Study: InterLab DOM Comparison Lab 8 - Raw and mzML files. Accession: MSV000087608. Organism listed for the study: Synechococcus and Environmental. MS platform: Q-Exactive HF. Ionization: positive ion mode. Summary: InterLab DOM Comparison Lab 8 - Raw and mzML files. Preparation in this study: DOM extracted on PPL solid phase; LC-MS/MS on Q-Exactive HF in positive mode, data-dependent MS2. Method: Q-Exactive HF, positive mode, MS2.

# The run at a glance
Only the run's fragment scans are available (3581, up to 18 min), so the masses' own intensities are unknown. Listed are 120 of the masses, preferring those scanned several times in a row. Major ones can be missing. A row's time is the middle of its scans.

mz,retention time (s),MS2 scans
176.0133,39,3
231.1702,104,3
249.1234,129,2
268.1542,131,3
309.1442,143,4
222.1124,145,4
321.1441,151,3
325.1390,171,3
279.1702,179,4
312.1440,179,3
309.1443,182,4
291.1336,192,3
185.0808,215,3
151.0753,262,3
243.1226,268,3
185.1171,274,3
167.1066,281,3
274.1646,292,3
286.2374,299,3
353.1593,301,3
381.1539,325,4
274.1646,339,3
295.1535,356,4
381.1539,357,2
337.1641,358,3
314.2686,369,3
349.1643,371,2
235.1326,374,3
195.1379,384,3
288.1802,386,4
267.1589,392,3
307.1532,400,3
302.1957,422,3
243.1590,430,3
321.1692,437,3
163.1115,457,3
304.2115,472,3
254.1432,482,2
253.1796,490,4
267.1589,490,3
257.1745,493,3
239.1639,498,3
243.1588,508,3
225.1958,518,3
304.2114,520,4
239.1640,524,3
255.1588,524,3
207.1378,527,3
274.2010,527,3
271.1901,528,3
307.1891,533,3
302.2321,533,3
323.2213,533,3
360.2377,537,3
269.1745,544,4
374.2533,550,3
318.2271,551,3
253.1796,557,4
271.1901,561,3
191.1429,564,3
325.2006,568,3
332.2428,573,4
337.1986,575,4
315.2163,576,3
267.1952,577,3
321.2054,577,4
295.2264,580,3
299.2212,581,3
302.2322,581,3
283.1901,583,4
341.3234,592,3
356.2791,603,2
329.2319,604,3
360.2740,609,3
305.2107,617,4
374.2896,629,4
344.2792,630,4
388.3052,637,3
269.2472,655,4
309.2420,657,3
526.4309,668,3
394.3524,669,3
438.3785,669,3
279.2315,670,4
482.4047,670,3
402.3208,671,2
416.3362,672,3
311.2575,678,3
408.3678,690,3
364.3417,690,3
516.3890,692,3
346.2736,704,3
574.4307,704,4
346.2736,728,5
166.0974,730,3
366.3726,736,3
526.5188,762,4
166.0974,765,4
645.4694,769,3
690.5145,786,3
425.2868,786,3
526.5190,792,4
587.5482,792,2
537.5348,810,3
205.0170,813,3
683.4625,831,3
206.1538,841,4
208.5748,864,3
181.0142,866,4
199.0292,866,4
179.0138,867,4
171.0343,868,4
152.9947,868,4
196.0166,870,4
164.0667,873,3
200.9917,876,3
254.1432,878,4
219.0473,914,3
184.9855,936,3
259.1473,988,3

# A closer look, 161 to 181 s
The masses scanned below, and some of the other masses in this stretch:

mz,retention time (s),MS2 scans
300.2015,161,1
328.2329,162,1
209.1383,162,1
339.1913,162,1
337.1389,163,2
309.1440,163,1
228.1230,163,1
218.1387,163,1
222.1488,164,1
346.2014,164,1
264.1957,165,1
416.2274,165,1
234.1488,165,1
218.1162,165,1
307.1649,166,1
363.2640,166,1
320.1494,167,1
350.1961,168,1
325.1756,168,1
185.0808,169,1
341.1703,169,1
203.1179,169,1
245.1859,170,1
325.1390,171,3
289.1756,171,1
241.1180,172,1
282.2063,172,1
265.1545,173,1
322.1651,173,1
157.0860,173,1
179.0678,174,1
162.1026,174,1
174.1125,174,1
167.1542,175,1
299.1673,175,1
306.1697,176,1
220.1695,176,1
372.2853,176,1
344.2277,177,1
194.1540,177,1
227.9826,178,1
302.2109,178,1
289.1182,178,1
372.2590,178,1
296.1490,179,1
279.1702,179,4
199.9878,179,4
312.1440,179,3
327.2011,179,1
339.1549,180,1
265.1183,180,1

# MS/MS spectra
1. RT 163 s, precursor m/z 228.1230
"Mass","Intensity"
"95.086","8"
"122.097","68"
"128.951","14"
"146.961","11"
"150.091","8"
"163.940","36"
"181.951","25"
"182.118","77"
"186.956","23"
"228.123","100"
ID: Likely formula C11H17NO4 ([M+H]+, ion C11H18NO4+). Estimated probability 0.82. Class: Carboxylic acids and derivatives.
Peak assignments: 228.123 precursor; 182.118 C10H16NO2+ (CH2O2 lost); 150.091 C9H12NO+ (C2H6O3 lost); 122.097 C8H12N+; 95.086 C7H11+

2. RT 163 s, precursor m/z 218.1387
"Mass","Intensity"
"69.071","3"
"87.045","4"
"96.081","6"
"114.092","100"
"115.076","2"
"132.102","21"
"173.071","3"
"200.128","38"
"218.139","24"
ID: Ion formula C10H20NO4+; adduct and structure open. Estimated probability 1.00.
Peak assignments: 218.139 precursor; 200.128 C10H18NO3+ (H2O lost); 132.102 C6H14NO2+ (C4H6O2 lost); 114.092 C6H12NO+; 96.081 C6H10N+; 87.045 C4H7O2+

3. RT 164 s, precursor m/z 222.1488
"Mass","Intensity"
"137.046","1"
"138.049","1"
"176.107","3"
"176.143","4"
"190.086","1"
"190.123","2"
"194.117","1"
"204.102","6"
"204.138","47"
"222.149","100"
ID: Ion formula C13H20NO2+; adduct and structure open. Estimated probability 0.99.
Peak assignments: 222.149 precursor; 204.138 C13H18NO+ (H2O lost); 190.123 C12H16NO+ (CH4O lost); 176.143 C12H18N+ (CH2O2 lost); 176.107 C11H14NO+ (C2H6O lost)

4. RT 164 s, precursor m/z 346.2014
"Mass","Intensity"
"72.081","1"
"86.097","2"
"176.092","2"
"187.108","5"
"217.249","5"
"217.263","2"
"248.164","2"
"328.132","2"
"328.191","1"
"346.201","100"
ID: Tentative composition C20H28NO4+. This ion alone may not settle the call.

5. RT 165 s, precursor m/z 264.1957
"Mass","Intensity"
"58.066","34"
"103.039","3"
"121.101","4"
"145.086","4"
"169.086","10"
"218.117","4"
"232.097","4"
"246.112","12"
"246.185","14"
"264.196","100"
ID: Likely formula C16H25NO2 ([M+H]+, ion C16H26NO2+). Estimated probability 0.90.
Ranked candidates for C16H25NO2 [M+H]+: Desvenlafaxine, CN(C)CC(c1ccc(O)cc1)C1(O)CCCCC1 (25%); Tramadol, COc1cccc(C2(O)CCCCC2CN(C)C)c1 (5%); COc1ccc(C(CN(C)C)C2(O)CCCC2)cc1 (4%); none of these (66%)
Peak assignments: 264.196 precursor; 246.185 C16H24NO+ (H2O lost); 121.101 C9H13+; 58.066 C3H8N+

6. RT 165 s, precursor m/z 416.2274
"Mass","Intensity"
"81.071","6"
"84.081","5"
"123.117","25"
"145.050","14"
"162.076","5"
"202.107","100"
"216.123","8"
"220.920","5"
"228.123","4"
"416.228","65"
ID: Likely formula C20H33NO8 ([M+H]+, ion C20H34NO8+). Estimated probability 0.93.
Ranked candidates for C20H33NO8 [M+H]+: COC(=O)CCC(=O)OC1CC(C)(C)N(CCOC(=O)CCC(=O)O)C(C)(C)C1 (in silico) (21%); none of these (79%)
Peak assignments: 416.228 precursor; 228.123 C11H18NO4+; 216.123 C10H18NO4+; 202.107 C9H16NO4+; 162.076 C6H12NO4+; 145.050 C6H9O4+; 123.117 C9H15+; 84.081 C5H10N+; 81.071 C6H9+

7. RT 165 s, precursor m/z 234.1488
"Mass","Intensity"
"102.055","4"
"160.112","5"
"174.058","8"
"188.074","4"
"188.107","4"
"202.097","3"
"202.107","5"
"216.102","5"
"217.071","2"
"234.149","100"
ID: Ion formula C14H20NO2+; adduct and structure open.

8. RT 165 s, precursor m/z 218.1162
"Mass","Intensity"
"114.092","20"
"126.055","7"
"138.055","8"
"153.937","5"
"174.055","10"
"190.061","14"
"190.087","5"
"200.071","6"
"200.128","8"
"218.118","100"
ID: Neutral losses: C2H4 to 190.087. By mass alone: 138.055 C7H8NO2+, 126.055 C6H8NO2+, 114.092 C6H12NO+.

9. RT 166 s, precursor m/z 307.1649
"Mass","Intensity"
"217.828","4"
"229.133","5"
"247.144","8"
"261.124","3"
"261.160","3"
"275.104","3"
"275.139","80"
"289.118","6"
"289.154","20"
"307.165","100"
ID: Likely formula C16H22N2O4 ([M+H]+, ion C16H23N2O4+). Estimated probability 0.74.
Peak assignments: 307.165 precursor; 289.154 C16H21N2O3+ (H2O lost); 275.139 C15H19N2O3+ (CH4O lost); 247.144 C14H19N2O2+ (C2H4O2 lost); 229.133 C14H17N2O+ (C2H6O3 lost)

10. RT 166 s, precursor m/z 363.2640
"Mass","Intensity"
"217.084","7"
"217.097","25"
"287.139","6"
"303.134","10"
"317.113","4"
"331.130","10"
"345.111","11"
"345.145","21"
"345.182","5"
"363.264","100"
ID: No confident match or formula.

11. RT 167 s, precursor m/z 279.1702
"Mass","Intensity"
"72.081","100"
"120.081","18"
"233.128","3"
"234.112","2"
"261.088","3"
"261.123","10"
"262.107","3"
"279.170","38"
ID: Likely formula C15H22N2O3 ([M+H]+, ion C15H23N2O3+). Estimated probability 0.91. Class: Carboxylic acids and derivatives.
Peak assignments: 279.170 precursor; 120.081 C8H10N+; 72.081 C4H10N+

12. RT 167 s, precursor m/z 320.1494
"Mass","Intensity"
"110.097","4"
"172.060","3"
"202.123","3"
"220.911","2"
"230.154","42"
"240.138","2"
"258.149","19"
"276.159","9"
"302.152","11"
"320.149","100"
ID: Ion formula C17H22NO5+; adduct and structure open. Estimated probability 0.98.
Peak assignments: 320.149 precursor; 276.159 C16H22NO3+ (CO2 lost); 258.149 C16H20NO2+ (CH2O3 lost); 230.154 C15H20NO+ (C2H2O4 lost); 202.123 C13H16NO+; 172.060 C7H10NO4+; 110.097 C7H12N+

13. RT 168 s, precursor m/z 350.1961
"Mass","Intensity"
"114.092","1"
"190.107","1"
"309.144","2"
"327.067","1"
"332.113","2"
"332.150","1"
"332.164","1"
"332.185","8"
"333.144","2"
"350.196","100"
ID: Tentative composition C19H28NO5+.

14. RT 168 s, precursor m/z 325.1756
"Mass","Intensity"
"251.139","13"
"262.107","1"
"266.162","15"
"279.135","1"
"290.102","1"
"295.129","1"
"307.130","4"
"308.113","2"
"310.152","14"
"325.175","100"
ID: Likely formula C16H24N2O5 ([M+H]+, ion C16H25N2O5+). Estimated probability 0.86.
Ranked candidates for C16H24N2O5 [M+H]+: COC1=C(NC2=CCCCC2)CC(O)(CO)CC1=NCC(=O)O (in silico) (15%); none of these (85%)
Peak assignments: 325.175 precursor; 310.152 C15H22N2O5+•; 295.129 C14H19N2O5+ (C2H6 lost); 279.135 C14H19N2O4+ (C2H6O lost); 266.162 C14H22N2O3+•; 262.107 C14H16NO4+; 251.139 C13H19N2O3+ (C3H6O2 lost)

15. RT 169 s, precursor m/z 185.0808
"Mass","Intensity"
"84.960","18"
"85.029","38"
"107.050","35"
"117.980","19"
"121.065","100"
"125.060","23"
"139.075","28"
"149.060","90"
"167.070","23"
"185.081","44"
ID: Ion formula C9H13O4+; adduct and structure open. Estimated probability 1.00.
Peak assignments: 185.081 precursor; 167.070 C9H11O3+ (H2O lost); 149.060 C9H9O2+ (2 H2O lost); 139.075 C8H11O2+ (CH2O2 lost); 125.060 C7H9O2+ (C2H4O2 lost); 121.065 C8H9O+ (CH2O2 + H2O lost); 107.050 C7H7O+ (C2H6O3 lost); 85.029 C4H5O2+

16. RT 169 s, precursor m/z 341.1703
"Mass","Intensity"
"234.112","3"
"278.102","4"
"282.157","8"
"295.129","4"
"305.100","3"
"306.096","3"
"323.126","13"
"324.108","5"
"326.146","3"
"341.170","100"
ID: Tentative composition C16H25N2O6+. This ion alone may not settle the call.

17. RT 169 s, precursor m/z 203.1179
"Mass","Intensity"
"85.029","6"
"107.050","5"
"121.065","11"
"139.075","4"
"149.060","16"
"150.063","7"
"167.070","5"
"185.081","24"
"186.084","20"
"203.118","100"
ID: By mass alone: 121.065 C8H9O+, 107.050 C7H7O+.

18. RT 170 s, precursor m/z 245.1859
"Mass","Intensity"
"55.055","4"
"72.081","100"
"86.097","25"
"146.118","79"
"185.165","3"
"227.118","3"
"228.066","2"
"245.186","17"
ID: Likely formula C12H24N2O3 ([M+H]+, ion C12H25N2O3+). Estimated probability 0.99. Class: Carboxylic acids and derivatives.
Peak assignments: 245.186 precursor; 146.118 C7H16NO2+ (C5H9NO lost); 86.097 C5H12N+; 72.081 C4H10N+; 55.055 C4H7+

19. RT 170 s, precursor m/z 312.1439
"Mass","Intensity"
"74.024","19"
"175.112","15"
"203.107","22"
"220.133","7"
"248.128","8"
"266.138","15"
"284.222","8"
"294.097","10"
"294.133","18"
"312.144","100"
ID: Likely formula C15H21NO6 ([M+H]+, ion C15H22NO6+). Estimated probability 0.95.
Ranked candidates for C15H21NO6 [M+H]+: Domoic acid, CC(=CC=CC(C)C(=O)O)C1CNC(C(=O)O)C1CC(=O)O (28%); none of these (72%)
Peak assignments: 312.144 precursor; 266.138 C14H20NO4+ (CH2O2 lost); 248.128 C14H18NO3+ (CH2O2 + H2O lost); 220.133 C13H18NO2+ (C2H4O4 lost); 203.107 C13H15O2+; 175.112 C12H15O+; 74.024 C2H4NO2+

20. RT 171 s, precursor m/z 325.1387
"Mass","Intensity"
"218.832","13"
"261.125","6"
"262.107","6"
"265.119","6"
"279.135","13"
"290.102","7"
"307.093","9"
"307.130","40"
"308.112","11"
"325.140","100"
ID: Likely formula C15H20N2O6 ([M+H]+, ion C15H21N2O6+). Estimated probability 0.75.
Peak assignments: 325.140 precursor; 308.112 C15H18NO6+ (NH3 lost); 307.130 C15H19N2O5+ (H2O lost); 290.102 C15H16NO5+ (H2O + NH3 lost); 279.135 C14H19N2O4+ (CH2O2 lost); 265.119 C13H17N2O4+ (C2H4O2 lost); 262.107 C14H16NO4+ (CH5NO2 lost); 261.125 C14H17N2O3+ (CH2O2 + H2O lost)

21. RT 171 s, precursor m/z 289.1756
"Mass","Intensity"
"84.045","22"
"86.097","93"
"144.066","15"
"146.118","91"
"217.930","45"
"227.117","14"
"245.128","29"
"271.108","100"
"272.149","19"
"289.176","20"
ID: Tentative composition C13H25N2O5+. Estimated probability 0.65.
Peak assignments: 289.176 precursor; 272.149 C13H22NO5+ (NH3 lost); 146.118 C7H16NO2+; 144.066 C6H10NO3+; 86.097 C5H12N+; 84.045 C4H6NO+

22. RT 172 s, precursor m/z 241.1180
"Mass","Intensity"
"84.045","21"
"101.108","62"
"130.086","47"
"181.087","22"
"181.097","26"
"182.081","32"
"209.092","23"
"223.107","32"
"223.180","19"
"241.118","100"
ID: Likely formula C11H16N2O4 ([M+H]+, ion C11H17N2O4+). Estimated probability 0.75. Class: Carboxylic acids and derivatives.
Peak assignments: 241.118 precursor; 223.107 C11H15N2O3+ (H2O lost); 209.092 C10H13N2O3+ (CH4O lost); 182.081 C9H12NO3+ (C2H5NO lost); 181.097 C9H13N2O2+ (C2H4O2 lost); 181.087 C10H13O3+ (CH4N2O lost); 130.086 C6H12NO2+; 101.108 C5H13N2+; 84.045 C4H6NO+

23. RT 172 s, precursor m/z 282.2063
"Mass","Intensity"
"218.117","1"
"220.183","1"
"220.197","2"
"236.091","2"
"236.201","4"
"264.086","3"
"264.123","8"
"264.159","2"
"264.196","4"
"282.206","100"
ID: Tentative composition C16H28NO3+. The call may need more than this one scan.

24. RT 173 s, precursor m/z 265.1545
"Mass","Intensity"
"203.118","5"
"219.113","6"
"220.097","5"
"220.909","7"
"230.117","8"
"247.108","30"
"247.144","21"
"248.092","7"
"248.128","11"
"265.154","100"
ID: Tentative composition C14H21N2O3+. Estimated probability 0.87.
Peak assignments: 265.154 precursor; 248.128 C14H18NO3+ (NH3 lost); 247.144 C14H19N2O2+ (H2O lost); 230.117 C14H16NO2+ (H2O + NH3 lost); 220.097 C12H14NO3+ (C2H7N lost); 219.113 C12H15N2O2+ (C2H6O lost); 203.118 C12H15N2O+ (C2H6O2 lost)

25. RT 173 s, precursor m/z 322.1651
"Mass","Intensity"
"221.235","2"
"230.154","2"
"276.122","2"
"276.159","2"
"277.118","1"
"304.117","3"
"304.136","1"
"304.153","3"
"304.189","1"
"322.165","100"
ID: Tentative composition C17H24NO5+.

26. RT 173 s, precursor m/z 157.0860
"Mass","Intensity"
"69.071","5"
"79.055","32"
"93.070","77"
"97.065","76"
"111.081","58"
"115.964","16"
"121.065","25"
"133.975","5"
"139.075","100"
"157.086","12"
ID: Ion formula C8H13O3+; adduct and structure open. Estimated probability 1.00.
Peak assignments: 157.086 precursor; 139.075 C8H11O2+ (H2O lost); 121.065 C8H9O+ (2 H2O lost); 111.081 C7H11O+ (CH2O2 lost); 97.065 C6H9O+ (C2H4O2 lost); 93.070 C7H9+ (CH2O2 + H2O lost); 79.055 C6H7+ (C2H6O3 lost); 69.071 C5H9+ (C3H4O3 lost)

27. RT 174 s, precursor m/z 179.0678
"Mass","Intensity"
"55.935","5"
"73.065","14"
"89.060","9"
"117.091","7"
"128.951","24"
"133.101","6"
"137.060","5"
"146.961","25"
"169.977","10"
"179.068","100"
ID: Ion formula C8H12NaO3+; adduct and structure open. This ion alone may not settle the call.

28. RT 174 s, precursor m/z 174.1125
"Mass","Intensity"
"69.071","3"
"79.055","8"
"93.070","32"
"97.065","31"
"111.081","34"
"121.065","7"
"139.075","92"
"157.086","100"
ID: Level 3: related to the [M+NH4]+ ion of gamma-Octanolactone, CCCCC1CCC(=O)O1, with +O -H2 (+13.9793 Da). Formula C8H12O3, [M+NH4]+. Probably CH2 oxidized to a carbonyl; the site is not known. The link is tentative.
Peak assignments: 157.086 C8H13O3+ (NH3 lost); 139.075 C8H11O2+ (H2O + NH3 lost); 121.065 C8H9O+ (2 H2O + NH3 lost); 111.081 C7H11O+ (CH5NO2 lost); 97.065 C6H9O+ (C2H7NO2 lost); 79.055 C6H7+; 69.071 C5H9+

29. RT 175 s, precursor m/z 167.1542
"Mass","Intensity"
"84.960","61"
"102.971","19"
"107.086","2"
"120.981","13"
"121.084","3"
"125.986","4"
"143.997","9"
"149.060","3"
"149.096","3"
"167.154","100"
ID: Tentative composition C10H19N2+. The call may need more than this one scan.

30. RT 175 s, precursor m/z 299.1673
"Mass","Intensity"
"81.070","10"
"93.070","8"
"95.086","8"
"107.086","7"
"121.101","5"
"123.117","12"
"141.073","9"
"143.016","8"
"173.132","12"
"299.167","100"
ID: Tentative composition C16H27O3S+. This scan alone may not settle the call. Estimated probability 0.74.
Peak assignments: 299.167 precursor; 173.132 C13H17+; 143.016 C6H7O2S+; 141.073 C8H13S+; 123.117 C9H15+; 121.101 C9H13+; 107.086 C8H11+; 95.086 C7H11+; 93.070 C7H9+; 81.070 C6H9+

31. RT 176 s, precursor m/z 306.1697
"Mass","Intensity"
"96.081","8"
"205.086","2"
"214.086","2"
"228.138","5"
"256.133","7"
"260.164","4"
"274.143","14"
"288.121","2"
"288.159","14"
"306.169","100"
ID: Likely formula C17H23NO4 ([M+H]+, ion C17H24NO4+). Estimated probability 0.88.
Peak assignments: 306.169 precursor; 288.159 C17H22NO3+ (H2O lost); 274.143 C16H20NO3+ (CH4O lost); 260.164 C16H22NO2+ (CH2O2 lost); 256.133 C16H18NO2+; 228.138 C15H18NO+ (C2H6O3 lost); 205.086 C12H13O3+; 96.081 C6H10N+

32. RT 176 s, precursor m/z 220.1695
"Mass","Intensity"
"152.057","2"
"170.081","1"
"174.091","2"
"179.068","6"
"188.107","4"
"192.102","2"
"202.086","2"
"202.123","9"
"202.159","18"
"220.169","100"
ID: Likely formula C14H21NO ([M+H]+, ion C14H22NO+).

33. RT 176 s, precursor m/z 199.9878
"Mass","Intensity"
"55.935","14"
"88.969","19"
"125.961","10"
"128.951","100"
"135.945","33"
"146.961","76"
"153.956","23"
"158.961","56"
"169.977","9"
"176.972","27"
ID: Likely inorganic or metal-containing ion. Estimated probability 0.80.

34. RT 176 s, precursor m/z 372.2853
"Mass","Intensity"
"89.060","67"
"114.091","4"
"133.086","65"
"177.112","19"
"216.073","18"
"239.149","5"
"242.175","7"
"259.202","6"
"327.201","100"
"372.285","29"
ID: Tentative composition C19H38N3O4+. Estimated probability 0.59.
Peak assignments: 372.285 precursor; 259.202 C13H27N2O3+; 242.175 C13H24NO3+; 114.091 C6H12NO+

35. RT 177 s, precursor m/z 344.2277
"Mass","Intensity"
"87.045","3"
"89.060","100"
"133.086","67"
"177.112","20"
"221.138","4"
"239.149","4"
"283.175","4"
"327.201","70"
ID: C14H30O8, seen as [M+NH4]+; assigned to heptaethylene glycol, OCCOCCOCCOCCOCCOCCOCCO. Estimated probability 0.96. Class: Organooxygen compounds.
Ranked candidates for C14H30O8 [M+NH4]+: heptaethylene glycol, OCCOCCOCCOCCOCCOCCOCCO (96%); none of these (4%)
Peak assignments: 327.201 C14H31O8+ (NH3 lost); 239.149 C10H23O6+; 177.112 C8H17O4+; 133.086 C6H13O3+; 89.060 C4H9O2+

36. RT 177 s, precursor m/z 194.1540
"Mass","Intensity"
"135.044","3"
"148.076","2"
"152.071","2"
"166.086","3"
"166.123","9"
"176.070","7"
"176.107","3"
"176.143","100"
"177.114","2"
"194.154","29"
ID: Likely formula C12H19NO ([M+H]+, ion C12H20NO+). Estimated probability 0.97.
Ranked candidates for C12H19NO [M+H]+: Etafedrine, CCN(C)C(C)C(O)c1ccccc1 (29%); 2-(methylamino)-1-(4-propan-2-ylphenyl)ethanol, CNCC(O)c1ccc(C(C)C)cc1 (6%); 2-(butylamino)-1-phenylethanol, CCCCNCC(O)c1ccccc1 (3%); none of these (62%)
Peak assignments: 194.154 precursor; 176.143 C12H18N+ (H2O lost); 166.123 C10H16NO+ (C2H4 lost)

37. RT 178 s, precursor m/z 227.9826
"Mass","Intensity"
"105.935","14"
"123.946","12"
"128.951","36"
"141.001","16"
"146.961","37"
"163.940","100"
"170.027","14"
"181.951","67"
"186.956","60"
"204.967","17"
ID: Likely inorganic or metal-containing ion. Estimated probability 0.80.

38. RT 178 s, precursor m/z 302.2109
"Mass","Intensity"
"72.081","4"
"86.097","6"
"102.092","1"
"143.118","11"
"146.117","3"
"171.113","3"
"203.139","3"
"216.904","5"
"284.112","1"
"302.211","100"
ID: Tentative composition C19H28NO2+. This scan alone may not settle the call.

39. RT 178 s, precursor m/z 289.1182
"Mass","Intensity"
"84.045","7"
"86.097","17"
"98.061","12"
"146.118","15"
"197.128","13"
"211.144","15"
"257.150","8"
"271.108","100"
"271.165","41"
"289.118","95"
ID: Tentative composition C15H17N2O4+. Estimated probability 0.65.
Peak assignments: 289.118 precursor; 271.108 C15H15N2O3+ (H2O lost); 98.061 C5H8NO+; 86.097 C5H12N+; 84.045 C4H6NO+

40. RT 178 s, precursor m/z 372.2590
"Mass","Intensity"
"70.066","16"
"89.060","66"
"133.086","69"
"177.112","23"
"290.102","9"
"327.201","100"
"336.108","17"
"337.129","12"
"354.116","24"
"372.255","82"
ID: Likely formula C16H34O8 ([M+NH4]+, ion C16H38NO8+). Estimated probability 0.88. Class: Organooxygen compounds.
Ranked candidates for C16H34O8 [M+NH4]+: CCOCCOCCOCCOCCOCCOCCOCCO (20%); none of these (80%)
Peak assignments: 327.201 C14H31O8+ (C2H7N lost); 177.112 C8H17O4+; 133.086 C6H13O3+; 89.060 C4H9O2+

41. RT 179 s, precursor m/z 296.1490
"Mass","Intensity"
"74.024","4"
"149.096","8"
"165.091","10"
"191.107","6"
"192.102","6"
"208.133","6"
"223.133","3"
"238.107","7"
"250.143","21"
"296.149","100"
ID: Likely formula C15H21NO5 ([M+H]+, ion C15H22NO5+). Estimated probability 0.88.
Peak assignments: 296.149 precursor; 250.143 C14H20NO3+ (CH2O2 lost); 238.107 C12H16NO4+ (C3H6O lost); 223.133 C13H19O3+ (C2H3NO2 lost); 208.133 C12H18NO2+ (C3H4O3 lost); 192.102 C11H14NO2+; 191.107 C12H15O2+; 165.091 C10H13O2+; 149.096 C10H13O+; 74.024 C2H4NO2+

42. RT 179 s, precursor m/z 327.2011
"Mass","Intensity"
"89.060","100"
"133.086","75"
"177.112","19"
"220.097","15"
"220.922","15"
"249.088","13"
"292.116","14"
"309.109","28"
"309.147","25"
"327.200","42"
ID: Comes out with scan 35, and together they fit one molecule, C14H30O8, as [M+NH4]+ there and [M+H]+ here. Tentatively heptaethylene glycol, OCCOCCOCCOCCOCCOCCOCCO or a related isomer (C14H30O8, [M+H]+). Estimated probability 0.65.
Ranked candidates for C14H30O8 [M+H]+: heptaethylene glycol, OCCOCCOCCOCCOCCOCCOCCO (13%); none of these (87%)
Peak assignments: 327.200 precursor; 177.112 C8H17O4+; 133.086 C6H13O3+; 89.060 C4H9O2+

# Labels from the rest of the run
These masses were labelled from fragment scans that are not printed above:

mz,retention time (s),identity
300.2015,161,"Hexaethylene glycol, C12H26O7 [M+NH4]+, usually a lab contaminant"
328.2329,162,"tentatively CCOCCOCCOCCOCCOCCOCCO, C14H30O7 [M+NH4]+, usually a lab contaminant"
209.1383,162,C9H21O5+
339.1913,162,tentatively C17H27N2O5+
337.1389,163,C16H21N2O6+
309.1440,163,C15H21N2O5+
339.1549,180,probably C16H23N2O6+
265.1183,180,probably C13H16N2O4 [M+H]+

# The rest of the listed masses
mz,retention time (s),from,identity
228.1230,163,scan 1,probably C11H17NO4 [M+H]+
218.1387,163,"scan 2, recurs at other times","C10H20NO4+ (perhaps background, or a peak's tail)"
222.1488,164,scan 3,C13H20NO2+
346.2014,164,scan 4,tentatively C20H28NO4+
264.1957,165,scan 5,probably C16H25NO2 [M+H]+
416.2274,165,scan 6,probably C20H33NO8 [M+H]+
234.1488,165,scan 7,probably C14H20NO2+
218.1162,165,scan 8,not assigned
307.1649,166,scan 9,probably C16H22N2O4 [M+H]+
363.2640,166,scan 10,not assigned
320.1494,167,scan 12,C17H22NO5+
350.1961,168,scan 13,tentatively C19H28NO5+
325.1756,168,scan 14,probably C16H24N2O5 [M+H]+
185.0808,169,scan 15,C9H13O4+
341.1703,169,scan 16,tentatively C16H25N2O6+
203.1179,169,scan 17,not assigned
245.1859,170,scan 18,probably C12H24N2O3 [M+H]+
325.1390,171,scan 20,probably C15H20N2O6 [M+H]+
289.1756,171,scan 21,tentatively C13H25N2O5+
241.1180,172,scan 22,probably C11H16N2O4 [M+H]+
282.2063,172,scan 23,tentatively C16H28NO3+
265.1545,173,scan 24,tentatively C14H21N2O3+
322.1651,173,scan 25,tentatively C17H24NO5+
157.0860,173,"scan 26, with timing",probably [M+H]+ of the molecule that gives 174.1125 (C8H12O3)
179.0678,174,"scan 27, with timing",probably [M+Na]+ of the molecule that gives 174.1125 (C8H12O3)
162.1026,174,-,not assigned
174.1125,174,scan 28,probably C8H12O3 [M+NH4]+
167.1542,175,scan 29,tentatively C10H19N2+
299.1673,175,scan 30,tentatively C16H27O3S+
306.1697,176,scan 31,probably C17H23NO4 [M+H]+
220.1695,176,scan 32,probably C14H21NO [M+H]+
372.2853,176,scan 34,tentatively C19H38N3O4+
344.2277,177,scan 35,"heptaethylene glycol, C14H30O8 [M+NH4]+, usually a lab contaminant"
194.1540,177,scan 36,probably C12H19NO [M+H]+
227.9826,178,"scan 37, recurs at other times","probably an inorganic or metal-containing ion (perhaps background, or a peak's tail)"
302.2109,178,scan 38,tentatively C19H28NO2+
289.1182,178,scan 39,tentatively C15H17N2O4+
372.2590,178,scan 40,probably C16H34O8 [M+NH4]+
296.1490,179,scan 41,probably C15H21NO5 [M+H]+
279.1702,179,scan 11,probably C15H22N2O3 [M+H]+
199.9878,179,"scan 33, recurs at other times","probably an inorganic or metal-containing ion (perhaps background, or a peak's tail)"
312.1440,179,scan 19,probably C15H21NO6 [M+H]+
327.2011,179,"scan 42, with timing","probably [M+H]+ of the molecule that gives 344.2277 (heptaethylene glycol), usually a lab contaminant"

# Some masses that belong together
- At 174 s, 3 masses probably come from one molecule, C8H12O3: 174.1125 [M+NH4]+, 157.0860 [M+H]+ and 179.0678 [M+Na]+.
- At 177 s, 2 masses probably come from one molecule, heptaethylene glycol (C14H30O8), usually a lab contaminant: 344.2277 [M+NH4]+ and 327.2011 [M+H]+.